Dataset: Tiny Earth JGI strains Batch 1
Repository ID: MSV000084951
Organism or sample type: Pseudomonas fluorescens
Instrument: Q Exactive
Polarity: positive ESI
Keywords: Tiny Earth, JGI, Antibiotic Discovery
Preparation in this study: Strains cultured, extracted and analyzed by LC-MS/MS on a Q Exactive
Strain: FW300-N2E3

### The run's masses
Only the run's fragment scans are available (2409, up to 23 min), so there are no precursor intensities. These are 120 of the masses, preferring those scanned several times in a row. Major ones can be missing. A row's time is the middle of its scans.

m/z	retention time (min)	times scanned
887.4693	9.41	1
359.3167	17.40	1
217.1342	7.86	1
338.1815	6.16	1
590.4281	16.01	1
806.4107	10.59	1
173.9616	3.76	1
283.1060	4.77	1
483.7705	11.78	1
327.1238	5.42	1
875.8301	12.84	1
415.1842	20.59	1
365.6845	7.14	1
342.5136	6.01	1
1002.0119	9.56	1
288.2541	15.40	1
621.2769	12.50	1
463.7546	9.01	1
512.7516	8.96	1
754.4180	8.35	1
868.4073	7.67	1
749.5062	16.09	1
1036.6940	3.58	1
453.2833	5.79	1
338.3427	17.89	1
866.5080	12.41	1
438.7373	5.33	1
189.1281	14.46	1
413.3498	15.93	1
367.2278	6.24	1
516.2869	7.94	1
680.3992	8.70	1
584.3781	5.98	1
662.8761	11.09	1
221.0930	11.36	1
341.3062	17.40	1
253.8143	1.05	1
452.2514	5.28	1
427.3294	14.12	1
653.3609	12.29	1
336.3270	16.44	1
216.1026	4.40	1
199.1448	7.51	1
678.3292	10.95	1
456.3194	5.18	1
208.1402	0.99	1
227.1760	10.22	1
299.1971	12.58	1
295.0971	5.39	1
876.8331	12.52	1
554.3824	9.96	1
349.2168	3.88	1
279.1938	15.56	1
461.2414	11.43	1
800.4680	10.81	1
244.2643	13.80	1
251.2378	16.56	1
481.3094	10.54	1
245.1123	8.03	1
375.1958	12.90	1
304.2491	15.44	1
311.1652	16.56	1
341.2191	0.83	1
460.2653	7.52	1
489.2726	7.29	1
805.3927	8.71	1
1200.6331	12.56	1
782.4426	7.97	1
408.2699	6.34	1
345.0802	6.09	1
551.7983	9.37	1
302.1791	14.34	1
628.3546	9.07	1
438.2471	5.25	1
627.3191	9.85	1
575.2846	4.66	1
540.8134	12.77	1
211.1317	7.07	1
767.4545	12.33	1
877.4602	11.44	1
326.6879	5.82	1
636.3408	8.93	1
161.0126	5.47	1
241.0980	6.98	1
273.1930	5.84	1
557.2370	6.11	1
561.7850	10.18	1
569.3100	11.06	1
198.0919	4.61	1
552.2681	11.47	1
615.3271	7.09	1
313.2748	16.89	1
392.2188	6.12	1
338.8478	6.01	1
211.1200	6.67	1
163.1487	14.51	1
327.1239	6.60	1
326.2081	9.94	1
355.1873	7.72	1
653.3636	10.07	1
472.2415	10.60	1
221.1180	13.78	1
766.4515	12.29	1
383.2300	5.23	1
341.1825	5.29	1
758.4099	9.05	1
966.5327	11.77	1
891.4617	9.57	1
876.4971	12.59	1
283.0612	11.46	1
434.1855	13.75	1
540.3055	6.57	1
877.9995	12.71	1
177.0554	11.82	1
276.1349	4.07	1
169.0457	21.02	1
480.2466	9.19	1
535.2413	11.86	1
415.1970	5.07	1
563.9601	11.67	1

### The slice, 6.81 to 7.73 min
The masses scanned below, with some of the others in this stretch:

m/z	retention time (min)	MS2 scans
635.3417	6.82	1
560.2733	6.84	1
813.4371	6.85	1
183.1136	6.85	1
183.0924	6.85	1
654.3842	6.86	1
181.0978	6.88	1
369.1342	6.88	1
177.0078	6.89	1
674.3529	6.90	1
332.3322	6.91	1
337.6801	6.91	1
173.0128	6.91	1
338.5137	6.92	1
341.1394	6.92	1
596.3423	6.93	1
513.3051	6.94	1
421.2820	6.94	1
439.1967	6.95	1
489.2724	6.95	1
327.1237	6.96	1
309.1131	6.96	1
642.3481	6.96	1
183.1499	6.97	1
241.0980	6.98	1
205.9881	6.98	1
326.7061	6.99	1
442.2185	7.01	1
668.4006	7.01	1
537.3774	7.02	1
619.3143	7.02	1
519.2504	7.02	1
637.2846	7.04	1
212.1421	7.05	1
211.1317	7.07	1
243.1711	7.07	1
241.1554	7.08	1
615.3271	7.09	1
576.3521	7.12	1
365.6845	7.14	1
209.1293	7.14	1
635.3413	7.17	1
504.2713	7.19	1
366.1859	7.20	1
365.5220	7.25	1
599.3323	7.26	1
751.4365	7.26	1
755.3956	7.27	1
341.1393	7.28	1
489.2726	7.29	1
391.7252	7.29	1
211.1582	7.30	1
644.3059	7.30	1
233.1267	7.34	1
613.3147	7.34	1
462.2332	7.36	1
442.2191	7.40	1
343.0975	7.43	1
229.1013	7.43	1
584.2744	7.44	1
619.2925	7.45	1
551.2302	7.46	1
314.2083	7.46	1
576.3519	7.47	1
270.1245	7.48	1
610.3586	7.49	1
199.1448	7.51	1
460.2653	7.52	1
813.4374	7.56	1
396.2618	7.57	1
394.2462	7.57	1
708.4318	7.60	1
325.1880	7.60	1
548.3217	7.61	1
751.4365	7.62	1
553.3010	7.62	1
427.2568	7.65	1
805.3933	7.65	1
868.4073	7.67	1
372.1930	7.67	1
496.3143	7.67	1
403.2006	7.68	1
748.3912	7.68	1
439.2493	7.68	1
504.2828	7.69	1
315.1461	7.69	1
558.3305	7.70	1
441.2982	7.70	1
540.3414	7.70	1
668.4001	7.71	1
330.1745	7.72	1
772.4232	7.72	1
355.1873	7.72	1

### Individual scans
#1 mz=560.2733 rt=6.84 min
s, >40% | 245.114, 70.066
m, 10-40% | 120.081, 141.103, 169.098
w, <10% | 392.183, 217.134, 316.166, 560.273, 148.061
Tentatively CC(N)C(=O)N1CCCC1C(=O)NC(Cc1ccccc1)C(=O)N1CCCC1C(=O)NC(CCC(=O)O)C(=O)O or a related isomer (C27H37N5O8, [M+H]+). Class: Polypeptides.
Assigned peaks:
70.066 C4H8N+
120.081 C8H10N+
141.103 C7H13N2O+
169.098 C8H13N2O2+
217.134 C13H17N2O+
245.114 C10H17N2O5+
316.166 C17H22N3O3+
392.183 C19H26N3O6+ loss of C8H12N2O2
560.273 precursor

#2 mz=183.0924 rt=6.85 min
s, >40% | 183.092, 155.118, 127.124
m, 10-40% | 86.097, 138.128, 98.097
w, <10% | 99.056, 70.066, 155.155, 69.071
No annotation.

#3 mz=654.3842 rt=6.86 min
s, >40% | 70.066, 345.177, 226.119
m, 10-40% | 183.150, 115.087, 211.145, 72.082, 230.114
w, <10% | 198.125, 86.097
Likely formula C30H51N7O9 ([M+H]+, ion C30H52N7O9+).
Assigned peaks:
70.066 C4H8N+
72.082 C4H10N+
86.097 C5H12N+
115.087 C5H11N2O+
183.150 C10H19N2O+
198.125 C9H16N3O2+
211.145 C11H19N2O2+
226.119 C10H16N3O3+
230.114 C9H16N3O4+
345.177 C14H25N4O6+

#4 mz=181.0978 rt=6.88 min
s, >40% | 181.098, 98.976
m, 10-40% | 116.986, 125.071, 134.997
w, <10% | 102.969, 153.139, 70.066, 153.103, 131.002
Ion formula C9H13N2O2+; adduct and structure open. Possibly formed in the source. Some main peaks are unassigned, so the spectrum may be mixed.

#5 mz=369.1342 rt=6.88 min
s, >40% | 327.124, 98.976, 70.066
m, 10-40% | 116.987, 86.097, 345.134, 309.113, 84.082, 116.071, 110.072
Losses from the precursor: C2H2O to 327.124, C2H4O2 to 309.113. Low-mass fragments fit 116.071 C5H10NO2+, 110.072 C5H8N3+, 86.097 C5H12N+.

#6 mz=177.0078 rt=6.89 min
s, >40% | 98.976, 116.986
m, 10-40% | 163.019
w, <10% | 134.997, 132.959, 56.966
Probably not a sample metabolite as such: calcium adduct ion, CaC4H9O5+.

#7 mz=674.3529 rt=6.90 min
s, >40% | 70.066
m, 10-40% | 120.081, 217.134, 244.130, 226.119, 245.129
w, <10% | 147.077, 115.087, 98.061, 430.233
Tentatively CC(C)C(NC(=O)C(CO)NC(=O)C(CCC(N)=O)NC(=O)C1CCCN1C(=O)C1CCCN1C(=O)C(N)Cc1ccccc1)C(=O)O or a related isomer (C32H47N7O9, [M+H]+). Class: Polypeptides.
Assigned peaks:
70.066 C4H8N+
98.061 C5H8NO+
115.087 C5H11N2O+
120.081 C8H10N+
147.077 C5H11N2O3+
217.134 C13H17N2O+
226.119 C10H16N3O3+
244.130 C10H18N3O4+
245.129 C14H17N2O2+

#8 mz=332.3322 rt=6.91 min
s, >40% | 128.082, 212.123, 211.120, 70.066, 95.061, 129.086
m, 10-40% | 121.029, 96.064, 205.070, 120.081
Tentative composition C23H42N+. A better scan would help confirm this. Some main peaks are unassigned, so the spectrum may be mixed.

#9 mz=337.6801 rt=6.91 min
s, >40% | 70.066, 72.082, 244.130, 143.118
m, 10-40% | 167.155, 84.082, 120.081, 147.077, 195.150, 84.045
Low-mass fragments fit 120.081 C8H10N+, 84.082 C5H10N+, 84.045 C4H6NO+.

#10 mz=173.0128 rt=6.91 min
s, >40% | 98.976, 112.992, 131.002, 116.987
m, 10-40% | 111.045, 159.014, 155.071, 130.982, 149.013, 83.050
Probably not a sample metabolite as such: calcium adduct ion, CaC5H9O4+.

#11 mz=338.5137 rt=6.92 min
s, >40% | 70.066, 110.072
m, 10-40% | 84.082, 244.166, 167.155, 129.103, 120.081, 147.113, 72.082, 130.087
Low-mass fragments fit 130.087 C6H12NO2+, 129.103 C6H13N2O+, 120.081 C8H10N+, 110.072 C5H8N3+, 84.082 C5H10N+.

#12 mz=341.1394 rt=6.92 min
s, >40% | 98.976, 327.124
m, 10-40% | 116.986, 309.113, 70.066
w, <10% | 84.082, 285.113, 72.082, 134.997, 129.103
Losses from the precursor: CH4O to 309.113. Low-mass fragments fit 84.082 C5H10N+.

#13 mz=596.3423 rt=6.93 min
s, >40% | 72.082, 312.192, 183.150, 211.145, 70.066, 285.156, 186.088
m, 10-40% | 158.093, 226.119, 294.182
Tentative composition C27H46N7O8+.
Assigned peaks:
70.066 C4H8N+
72.082 C4H10N+
158.093 C6H12N3O2+
183.150 C10H19N2O+
186.088 C7H12N3O3+
211.145 C11H19N2O2+
226.119 C10H16N3O3+
294.182 C15H24N3O3+
312.192 C15H26N3O4+

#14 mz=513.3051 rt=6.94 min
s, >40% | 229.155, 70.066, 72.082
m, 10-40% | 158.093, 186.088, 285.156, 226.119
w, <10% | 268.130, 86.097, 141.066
Tentative composition C23H41N6O7+.
Assigned peaks:
70.066 C4H8N+
72.082 C4H10N+
86.097 C5H12N+
141.066 C6H9N2O2+
158.093 C6H12N3O2+
186.088 C7H12N3O3+
226.119 C10H16N3O3+
229.155 C11H21N2O3+
268.130 C12H18N3O4+
285.156 C12H21N4O4+

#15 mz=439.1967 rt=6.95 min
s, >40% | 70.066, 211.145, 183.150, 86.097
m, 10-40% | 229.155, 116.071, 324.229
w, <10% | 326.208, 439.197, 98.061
Likely formula C21H28N4O5 ([M+Na]+, ion C21H28N4NaO5+). This ion alone may not settle the call.
Assigned peaks:
70.066 C4H8N+
86.097 C5H12N+
98.061 C5H8NO+
116.071 C5H10NO2+
183.150 C10H19N2O+
211.145 C11H19N2O2+
229.155 C11H21N2O3+
439.197 precursor

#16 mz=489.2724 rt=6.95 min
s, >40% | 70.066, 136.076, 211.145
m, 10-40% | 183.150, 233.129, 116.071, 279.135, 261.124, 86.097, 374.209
Tentatively CC(C)CC(N)C(=O)N1CCCC1C(=O)NC(Cc1ccc(O)cc1)C(=O)N1CCCC1C(=O)O or a related isomer (C25H36N4O6, [M+H]+). Class: Polypeptides.
Assigned peaks:
70.066 C4H8N+
86.097 C5H12N+
116.071 C5H10NO2+
136.076 C8H10NO+
183.150 C10H19N2O+
211.145 C11H19N2O2+
233.129 C13H17N2O2+
261.124 C14H17N2O3+
279.135 C14H19N2O4+
374.209 C20H28N3O4+ loss of C5H9NO2

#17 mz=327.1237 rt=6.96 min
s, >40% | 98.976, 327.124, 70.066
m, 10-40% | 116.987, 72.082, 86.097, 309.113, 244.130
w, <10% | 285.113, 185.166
Losses from the precursor: H2O to 309.113. Low-mass fragments fit 86.097 C5H12N+.

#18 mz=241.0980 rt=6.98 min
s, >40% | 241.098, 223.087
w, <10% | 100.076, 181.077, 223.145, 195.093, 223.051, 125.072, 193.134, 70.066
Likely formula C14H12N2O2 ([M+H]+, ion C14H13N2O2+).
Assigned peaks:
181.077 C12H9N2+ loss of C2H4O2
195.093 C13H11N2+ loss of CH2O2
223.087 C14H11N2O+ loss of H2O
241.098 precursor
Structure candidates for C14H12N2O2 [M+H]+, most likely first:
O=C(O)CCc1nccc2c1[nH]c1ccccc12: 14%
something else: 86%

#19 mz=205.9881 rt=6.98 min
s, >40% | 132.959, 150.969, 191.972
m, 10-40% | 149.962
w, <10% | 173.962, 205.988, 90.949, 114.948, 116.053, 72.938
Likely inorganic or metal-containing ion.

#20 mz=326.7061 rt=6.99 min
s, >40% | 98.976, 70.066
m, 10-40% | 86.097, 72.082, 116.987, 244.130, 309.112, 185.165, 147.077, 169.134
Low-mass fragments fit 86.097 C5H12N+.

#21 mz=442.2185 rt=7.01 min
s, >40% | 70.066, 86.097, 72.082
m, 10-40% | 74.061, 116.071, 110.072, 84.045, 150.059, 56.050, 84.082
Low-mass fragments fit 116.071 C5H10NO2+, 110.072 C5H8N3+, 86.097 C5H12N+, 84.082 C5H10N+, 84.045 C4H6NO+.

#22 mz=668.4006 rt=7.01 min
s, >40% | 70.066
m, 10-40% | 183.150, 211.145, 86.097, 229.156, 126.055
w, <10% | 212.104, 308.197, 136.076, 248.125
Low-mass fragments fit 136.076 C8H10NO+, 126.055 C6H8NO2+, 86.097 C5H12N+.

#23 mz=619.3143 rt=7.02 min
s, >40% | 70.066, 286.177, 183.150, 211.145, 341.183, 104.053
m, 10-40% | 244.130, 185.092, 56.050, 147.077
Likely formula C26H46N6O9S ([M+H]+, ion C26H47N6O9S+). Class: Polypeptides. A better scan would help confirm this.
Assigned peaks:
56.050 C3H6N+
70.066 C4H8N+
104.053 C4H10NS+
147.077 C5H11N2O3+
183.150 C10H19N2O+
185.092 C8H13N2O3+
211.145 C11H19N2O2+
244.130 C10H18N3O4+
286.177 C13H24N3O4+

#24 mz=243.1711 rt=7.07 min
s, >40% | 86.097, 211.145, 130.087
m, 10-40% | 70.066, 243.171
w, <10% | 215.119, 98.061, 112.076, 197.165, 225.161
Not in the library, but it fragments like diprotin A (CCC(C)C(N)C(=O)N1CCCC1C(=O)NC(C(=O)O)C(C)CC) offset by -99.0684 = -C5H9NO. Ion C12H23N2O3+, neutral C12H22N2O3. The formula is firmer than the structure.
Assigned peaks:
70.066 C4H8N+ loss of C8H15NO3
86.097 C5H12N+ loss of C7H11NO3
98.061 C5H8NO+ loss of C7H15NO2
112.076 C6H10NO+ loss of C6H13NO2
130.087 C6H12NO2+ loss of C6H11NO
211.145 C11H19N2O2+ loss of CH4O
243.171 precursor

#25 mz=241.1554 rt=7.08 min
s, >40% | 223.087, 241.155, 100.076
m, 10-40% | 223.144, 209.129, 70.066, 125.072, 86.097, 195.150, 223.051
Likely formula C12H20N2O3 ([M+H]+, ion C12H21N2O3+).
Assigned peaks:
70.066 C4H8N+ loss of C8H13NO3
86.097 C5H12N+ loss of C7H9NO3
100.076 C5H10NO+ loss of C7H11NO2
125.072 C6H9N2O+ loss of C6H12O2
195.150 C11H19N2O+ loss of CH2O2
209.129 C11H17N2O2+ loss of CH4O
223.144 C12H19N2O2+ loss of H2O
241.155 precursor
Structure candidates for C12H20N2O3 [M+H]+, most likely first:
Methylcordysinin A, COC1CCC2C(=O)NC(CC(C)C)C(=O)N12: 21%
Gallaecimonamide B, COC12CCCN1C(=O)C(CC(C)C)NC2=O: 14%
something else: 65%

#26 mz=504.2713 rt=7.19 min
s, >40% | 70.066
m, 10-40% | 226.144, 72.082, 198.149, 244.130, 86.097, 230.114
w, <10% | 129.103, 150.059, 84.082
Low-mass fragments fit 129.103 C6H13N2O+, 86.097 C5H12N+, 84.082 C5H10N+.

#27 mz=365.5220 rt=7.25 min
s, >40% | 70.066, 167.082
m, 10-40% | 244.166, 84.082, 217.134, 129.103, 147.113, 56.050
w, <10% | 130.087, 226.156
Low-mass fragments fit 147.113 C6H15N2O2+, 130.087 C6H12NO2+, 129.103 C6H13N2O+, 84.082 C5H10N+.

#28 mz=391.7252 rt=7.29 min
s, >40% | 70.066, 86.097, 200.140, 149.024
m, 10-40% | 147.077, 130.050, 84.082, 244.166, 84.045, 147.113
Low-mass fragments fit 147.113 C6H15N2O2+, 147.077 C5H11N2O3+, 130.050 C5H8NO3+, 86.097 C5H12N+, 84.045 C4H6NO+.

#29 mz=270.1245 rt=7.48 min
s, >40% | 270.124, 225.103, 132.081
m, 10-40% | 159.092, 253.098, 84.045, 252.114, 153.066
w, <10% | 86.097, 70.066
Ion formula C15H16N3O2+; adduct and structure open.
Assigned peaks:
70.066 C4H8N+
84.045 C4H6NO+ loss of C11H10N2O
132.081 C9H10N+ loss of C6H6N2O2
153.066 C7H9N2O2+ loss of C8H7N
159.092 C10H11N2+ loss of C5H5NO2
225.103 C14H13N2O+ loss of CH3NO
252.114 C15H14N3O+ loss of H2O
253.098 C15H13N2O2+ loss of NH3
270.124 precursor

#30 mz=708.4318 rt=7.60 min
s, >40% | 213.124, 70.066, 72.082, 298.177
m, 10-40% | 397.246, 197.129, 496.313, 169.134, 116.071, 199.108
Tentatively CC(C)C(NC(=O)C(NC(=O)C1CCCN1C(=O)C(N)C(C)O)C(C)C)C(=O)NC(C(=O)N1CCCC1C(=O)N1CCCC1C(=O)O)C(C)C or a related isomer (C34H57N7O9, [M+H]+). Class: Polypeptides.
Assigned peaks:
70.066 C4H8N+
72.082 C4H10N+
116.071 C5H10NO2+
169.134 C9H17N2O+
197.129 C10H17N2O2+
199.108 C9H15N2O3+
213.124 C10H17N2O3+
298.177 C14H24N3O4+
397.246 C19H33N4O5+
496.313 C24H42N5O6+

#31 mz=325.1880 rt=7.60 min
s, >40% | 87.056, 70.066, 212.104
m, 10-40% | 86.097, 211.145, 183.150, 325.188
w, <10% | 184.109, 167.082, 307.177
Ion formula C15H25N4O4+; adduct and structure open. Class: Carboxylic acids and derivatives.
Assigned peaks:
70.066 C4H8N+
86.097 C5H12N+
87.056 C3H7N2O+
167.082 C8H11N2O2+ loss of C7H14N2O2
183.150 C10H19N2O+ loss of C5H6N2O3
184.109 C8H14N3O2+ loss of C7H11NO2
211.145 C11H19N2O2+ loss of C4H6N2O2
212.104 C9H14N3O3+ loss of C6H11NO
307.177 C15H23N4O3+ loss of H2O
325.188 precursor

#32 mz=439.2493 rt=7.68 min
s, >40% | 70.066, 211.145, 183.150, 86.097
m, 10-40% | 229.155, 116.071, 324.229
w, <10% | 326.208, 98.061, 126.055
Low-mass fragments fit 116.071 C5H10NO2+, 98.061 C5H8NO+, 86.097 C5H12N+.

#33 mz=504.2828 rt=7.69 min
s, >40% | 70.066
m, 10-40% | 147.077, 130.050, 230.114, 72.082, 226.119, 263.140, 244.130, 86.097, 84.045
Tentative composition C25H38N5O6+. The call may need more than this one scan.
Assigned peaks:
70.066 C4H8N+
72.082 C4H10N+
84.045 C4H6NO+
86.097 C5H12N+
130.050 C5H8NO3+
147.077 C5H11N2O3+
226.119 C10H16N3O3+
230.114 C9H16N3O4+
244.130 C10H18N3O4+
263.140 C14H19N2O3+

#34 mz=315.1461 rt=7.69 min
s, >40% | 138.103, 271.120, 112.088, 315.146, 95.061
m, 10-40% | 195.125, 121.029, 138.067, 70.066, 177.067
Likely formula C16H18N4O3 ([M+H]+, ion C16H19N4O3+).
Assigned peaks:
70.066 C4H8N+
95.061 C5H7N2+
112.088 C5H10N3+
121.029 C7H5O2+ loss of C9H14N4O
138.067 C6H8N3O+ loss of C10H11NO2
138.103 C7H12N3+ loss of C9H7NO3
177.067 C9H9N2O2+ loss of C7H10N2O
195.125 C9H15N4O+ loss of C7H4O2
271.120 C14H15N4O2+ loss of C2H4O
315.146 precursor
Structure candidates, most likely first:
CC1OC(c2ccccc2O)=NC1C(=O)NCCc1c[nH]cn1 as [M+H]+: 41%
CC(O)C(NC(=O)c1ccccc1O)C(=O)NCCc1cnc[nH]1 as [M+H-H2O]+: 30%
something else: 29%

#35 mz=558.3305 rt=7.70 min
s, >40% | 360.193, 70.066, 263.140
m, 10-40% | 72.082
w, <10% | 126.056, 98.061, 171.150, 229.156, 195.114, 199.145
Tentatively CC(C)C(N)C(=O)NC(C(=O)N1CCCC1C(=O)N1CCCC1C(=O)NC(Cc1ccccc1)C(=O)O)C(C)C or a related isomer (C29H43N5O6, [M+H]+). Class: Polypeptides.
Assigned peaks:
70.066 C4H8N+
72.082 C4H10N+
98.061 C5H8NO+
126.056 C6H8NO2+
171.150 C9H19N2O+
195.114 C10H15N2O2+
199.145 C10H19N2O2+
229.156 C11H21N2O3+
263.140 C14H19N2O3+
360.193 C19H26N3O4+ loss of C10H18N2O2

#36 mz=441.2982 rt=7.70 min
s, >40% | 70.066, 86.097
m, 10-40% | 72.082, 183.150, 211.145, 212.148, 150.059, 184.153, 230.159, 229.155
Low-mass fragments fit 86.097 C5H12N+.

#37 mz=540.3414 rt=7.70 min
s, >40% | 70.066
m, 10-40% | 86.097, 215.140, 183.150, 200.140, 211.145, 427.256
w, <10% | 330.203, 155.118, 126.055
Tentatively CCC(C)C(N)C(=O)N1CCCC1C(=O)N1CCCC1C(=O)NC(CC(C)C)C(=O)NC(C(=O)O)C(C)O or a related isomer (C26H45N5O7, [M+H]+).
Assigned peaks:
70.066 C4H8N+
86.097 C5H12N+
126.055 C6H8NO2+
155.118 C8H15N2O+
183.150 C10H19N2O+
200.140 C9H18N3O2+
211.145 C11H19N2O2+
215.140 C10H19N2O3+
330.203 C15H28N3O5+
427.256 C20H35N4O6+ loss of C6H11NO
Structure candidates for C26H45N5O7 [M+H]+, most likely first:
CCC(C)C(N)C(=O)N1CCCC1C(=O)N1CCCC1C(=O)NC(CC(C)C)C(=O)NC(C(=O)O)C(C)O: 28%
CCC(C)C(N)C(=O)N1CCCC1C(=O)N1CCCC1C(=O)NC(C(=O)NC(C(=O)O)C(C)O)C(C)CC (in silico): 3%
CC(C)CC(N)C(=O)N1CCCC1C(=O)N1CCCC1C(=O)NC(CC(C)C)C(=O)NC(C(=O)O)C(C)O (in silico): 3%
something else: 66%

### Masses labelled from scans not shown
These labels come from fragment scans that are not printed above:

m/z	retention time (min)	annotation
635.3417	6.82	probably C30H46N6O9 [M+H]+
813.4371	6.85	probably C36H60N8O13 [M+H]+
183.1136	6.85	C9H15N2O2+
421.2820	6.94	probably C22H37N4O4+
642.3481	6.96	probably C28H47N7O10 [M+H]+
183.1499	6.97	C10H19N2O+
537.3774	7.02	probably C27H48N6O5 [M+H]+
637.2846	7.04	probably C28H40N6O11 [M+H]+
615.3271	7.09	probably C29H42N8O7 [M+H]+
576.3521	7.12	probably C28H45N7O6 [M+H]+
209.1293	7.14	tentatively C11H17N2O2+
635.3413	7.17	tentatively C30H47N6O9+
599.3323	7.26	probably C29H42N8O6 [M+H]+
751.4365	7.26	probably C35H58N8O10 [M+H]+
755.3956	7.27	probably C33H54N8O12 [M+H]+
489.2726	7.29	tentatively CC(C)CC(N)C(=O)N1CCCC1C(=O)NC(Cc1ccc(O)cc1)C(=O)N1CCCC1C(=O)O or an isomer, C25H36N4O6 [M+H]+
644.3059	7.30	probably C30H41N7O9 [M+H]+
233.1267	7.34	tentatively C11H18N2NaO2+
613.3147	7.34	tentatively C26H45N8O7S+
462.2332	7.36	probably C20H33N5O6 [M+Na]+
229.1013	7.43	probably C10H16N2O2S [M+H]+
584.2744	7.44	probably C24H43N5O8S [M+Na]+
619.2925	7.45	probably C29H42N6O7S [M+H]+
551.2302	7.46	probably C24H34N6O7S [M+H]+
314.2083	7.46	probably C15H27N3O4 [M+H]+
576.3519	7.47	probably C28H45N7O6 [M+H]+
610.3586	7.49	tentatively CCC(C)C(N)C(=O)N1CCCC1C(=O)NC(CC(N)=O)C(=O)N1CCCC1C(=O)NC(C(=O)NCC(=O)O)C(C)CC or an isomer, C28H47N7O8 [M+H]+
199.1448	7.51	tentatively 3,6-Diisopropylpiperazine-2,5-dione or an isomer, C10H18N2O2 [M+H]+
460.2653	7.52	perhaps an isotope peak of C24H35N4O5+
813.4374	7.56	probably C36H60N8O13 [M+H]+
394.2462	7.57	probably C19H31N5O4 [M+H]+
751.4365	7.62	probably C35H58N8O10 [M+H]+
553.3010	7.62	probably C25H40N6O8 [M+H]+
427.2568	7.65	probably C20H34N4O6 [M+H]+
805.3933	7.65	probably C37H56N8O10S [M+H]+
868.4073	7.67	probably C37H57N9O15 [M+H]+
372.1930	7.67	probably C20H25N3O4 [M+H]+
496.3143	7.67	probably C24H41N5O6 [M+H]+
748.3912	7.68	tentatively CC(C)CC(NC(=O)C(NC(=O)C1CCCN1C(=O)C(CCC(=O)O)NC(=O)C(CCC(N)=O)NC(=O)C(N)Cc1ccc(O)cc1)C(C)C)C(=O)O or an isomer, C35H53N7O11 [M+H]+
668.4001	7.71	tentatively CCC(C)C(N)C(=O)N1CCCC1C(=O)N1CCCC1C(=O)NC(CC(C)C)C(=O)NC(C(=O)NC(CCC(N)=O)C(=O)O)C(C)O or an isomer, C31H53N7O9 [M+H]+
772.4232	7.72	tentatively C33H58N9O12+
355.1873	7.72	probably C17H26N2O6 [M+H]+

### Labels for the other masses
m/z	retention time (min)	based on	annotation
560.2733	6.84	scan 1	tentatively CC(N)C(=O)N1CCCC1C(=O)NC(Cc1ccccc1)C(=O)N1CCCC1C(=O)NC(CCC(=O)O)C(=O)O or an isomer, C27H37N5O8 [M+H]+
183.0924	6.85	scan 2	unknown
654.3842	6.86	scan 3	probably C30H51N7O9 [M+H]+
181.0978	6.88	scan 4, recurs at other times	probably C9H13N2O2+ (the spectrum may be mixed) (perhaps background, or a peak's tail)
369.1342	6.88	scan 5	unknown
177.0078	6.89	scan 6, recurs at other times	probably a calcium adduct ion (perhaps background, or a peak's tail)
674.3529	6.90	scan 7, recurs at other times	tentatively CC(C)C(NC(=O)C(CO)NC(=O)C(CCC(N)=O)NC(=O)C1CCCN1C(=O)C1CCCN1C(=O)C(N)Cc1ccccc1)C(=O)O or an isomer, C32H47N7O9 [M+H]+ (perhaps background, or a peak's tail)
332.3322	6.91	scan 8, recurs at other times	tentatively C23H42N+ (the spectrum may be mixed) (perhaps background, or a peak's tail)
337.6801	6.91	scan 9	unknown
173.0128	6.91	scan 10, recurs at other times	probably a calcium adduct ion (perhaps background, or a peak's tail)
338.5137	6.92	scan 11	unknown
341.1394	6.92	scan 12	unknown
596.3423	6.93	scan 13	tentatively C27H46N7O8+
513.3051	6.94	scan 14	tentatively C23H41N6O7+
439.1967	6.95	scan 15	probably C21H28N4O5 [M+Na]+
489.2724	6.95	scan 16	tentatively CC(C)CC(N)C(=O)N1CCCC1C(=O)NC(Cc1ccc(O)cc1)C(=O)N1CCCC1C(=O)O or an isomer, C25H36N4O6 [M+H]+
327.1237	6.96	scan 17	unknown
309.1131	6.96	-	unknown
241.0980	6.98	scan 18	probably C14H12N2O2 [M+H]+
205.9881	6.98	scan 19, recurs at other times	probably an inorganic or metal-containing ion (perhaps background, or a peak's tail)
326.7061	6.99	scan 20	unknown
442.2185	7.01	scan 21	unknown
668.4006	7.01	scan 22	unknown
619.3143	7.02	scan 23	probably C26H46N6O9S [M+H]+
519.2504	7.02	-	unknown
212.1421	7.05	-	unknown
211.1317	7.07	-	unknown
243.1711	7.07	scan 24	C12H23N2O3+
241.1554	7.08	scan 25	probably C12H20N2O3 [M+H]+
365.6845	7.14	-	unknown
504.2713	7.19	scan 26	unknown
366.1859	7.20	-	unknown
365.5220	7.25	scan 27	unknown
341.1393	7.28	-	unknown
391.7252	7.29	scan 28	unknown
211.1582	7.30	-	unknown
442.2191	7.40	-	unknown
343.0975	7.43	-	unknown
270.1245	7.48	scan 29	C15H16N3O2+
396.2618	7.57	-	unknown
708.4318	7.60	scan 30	tentatively CC(C)C(NC(=O)C(NC(=O)C1CCCN1C(=O)C(N)C(C)O)C(C)C)C(=O)NC(C(=O)N1CCCC1C(=O)N1CCCC1C(=O)O)C(C)C or an isomer, C34H57N7O9 [M+H]+
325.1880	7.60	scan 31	C15H25N4O4+
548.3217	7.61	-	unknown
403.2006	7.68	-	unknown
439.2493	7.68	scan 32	unknown
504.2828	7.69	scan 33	tentatively C25H38N5O6+
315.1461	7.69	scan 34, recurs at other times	probably C16H18N4O3 [M+H]+ (perhaps background, or a peak's tail)
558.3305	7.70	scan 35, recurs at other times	tentatively CC(C)C(N)C(=O)NC(C(=O)N1CCCC1C(=O)N1CCCC1C(=O)NC(Cc1ccccc1)C(=O)O)C(C)C or an isomer, C29H43N5O6 [M+H]+ (perhaps background, or a peak's tail)
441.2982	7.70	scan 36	unknown
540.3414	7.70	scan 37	tentatively CCC(C)C(N)C(=O)N1CCCC1C(=O)N1CCCC1C(=O)NC(CC(C)C)C(=O)NC(C(=O)O)C(C)O or an isomer, C26H45N5O7 [M+H]+
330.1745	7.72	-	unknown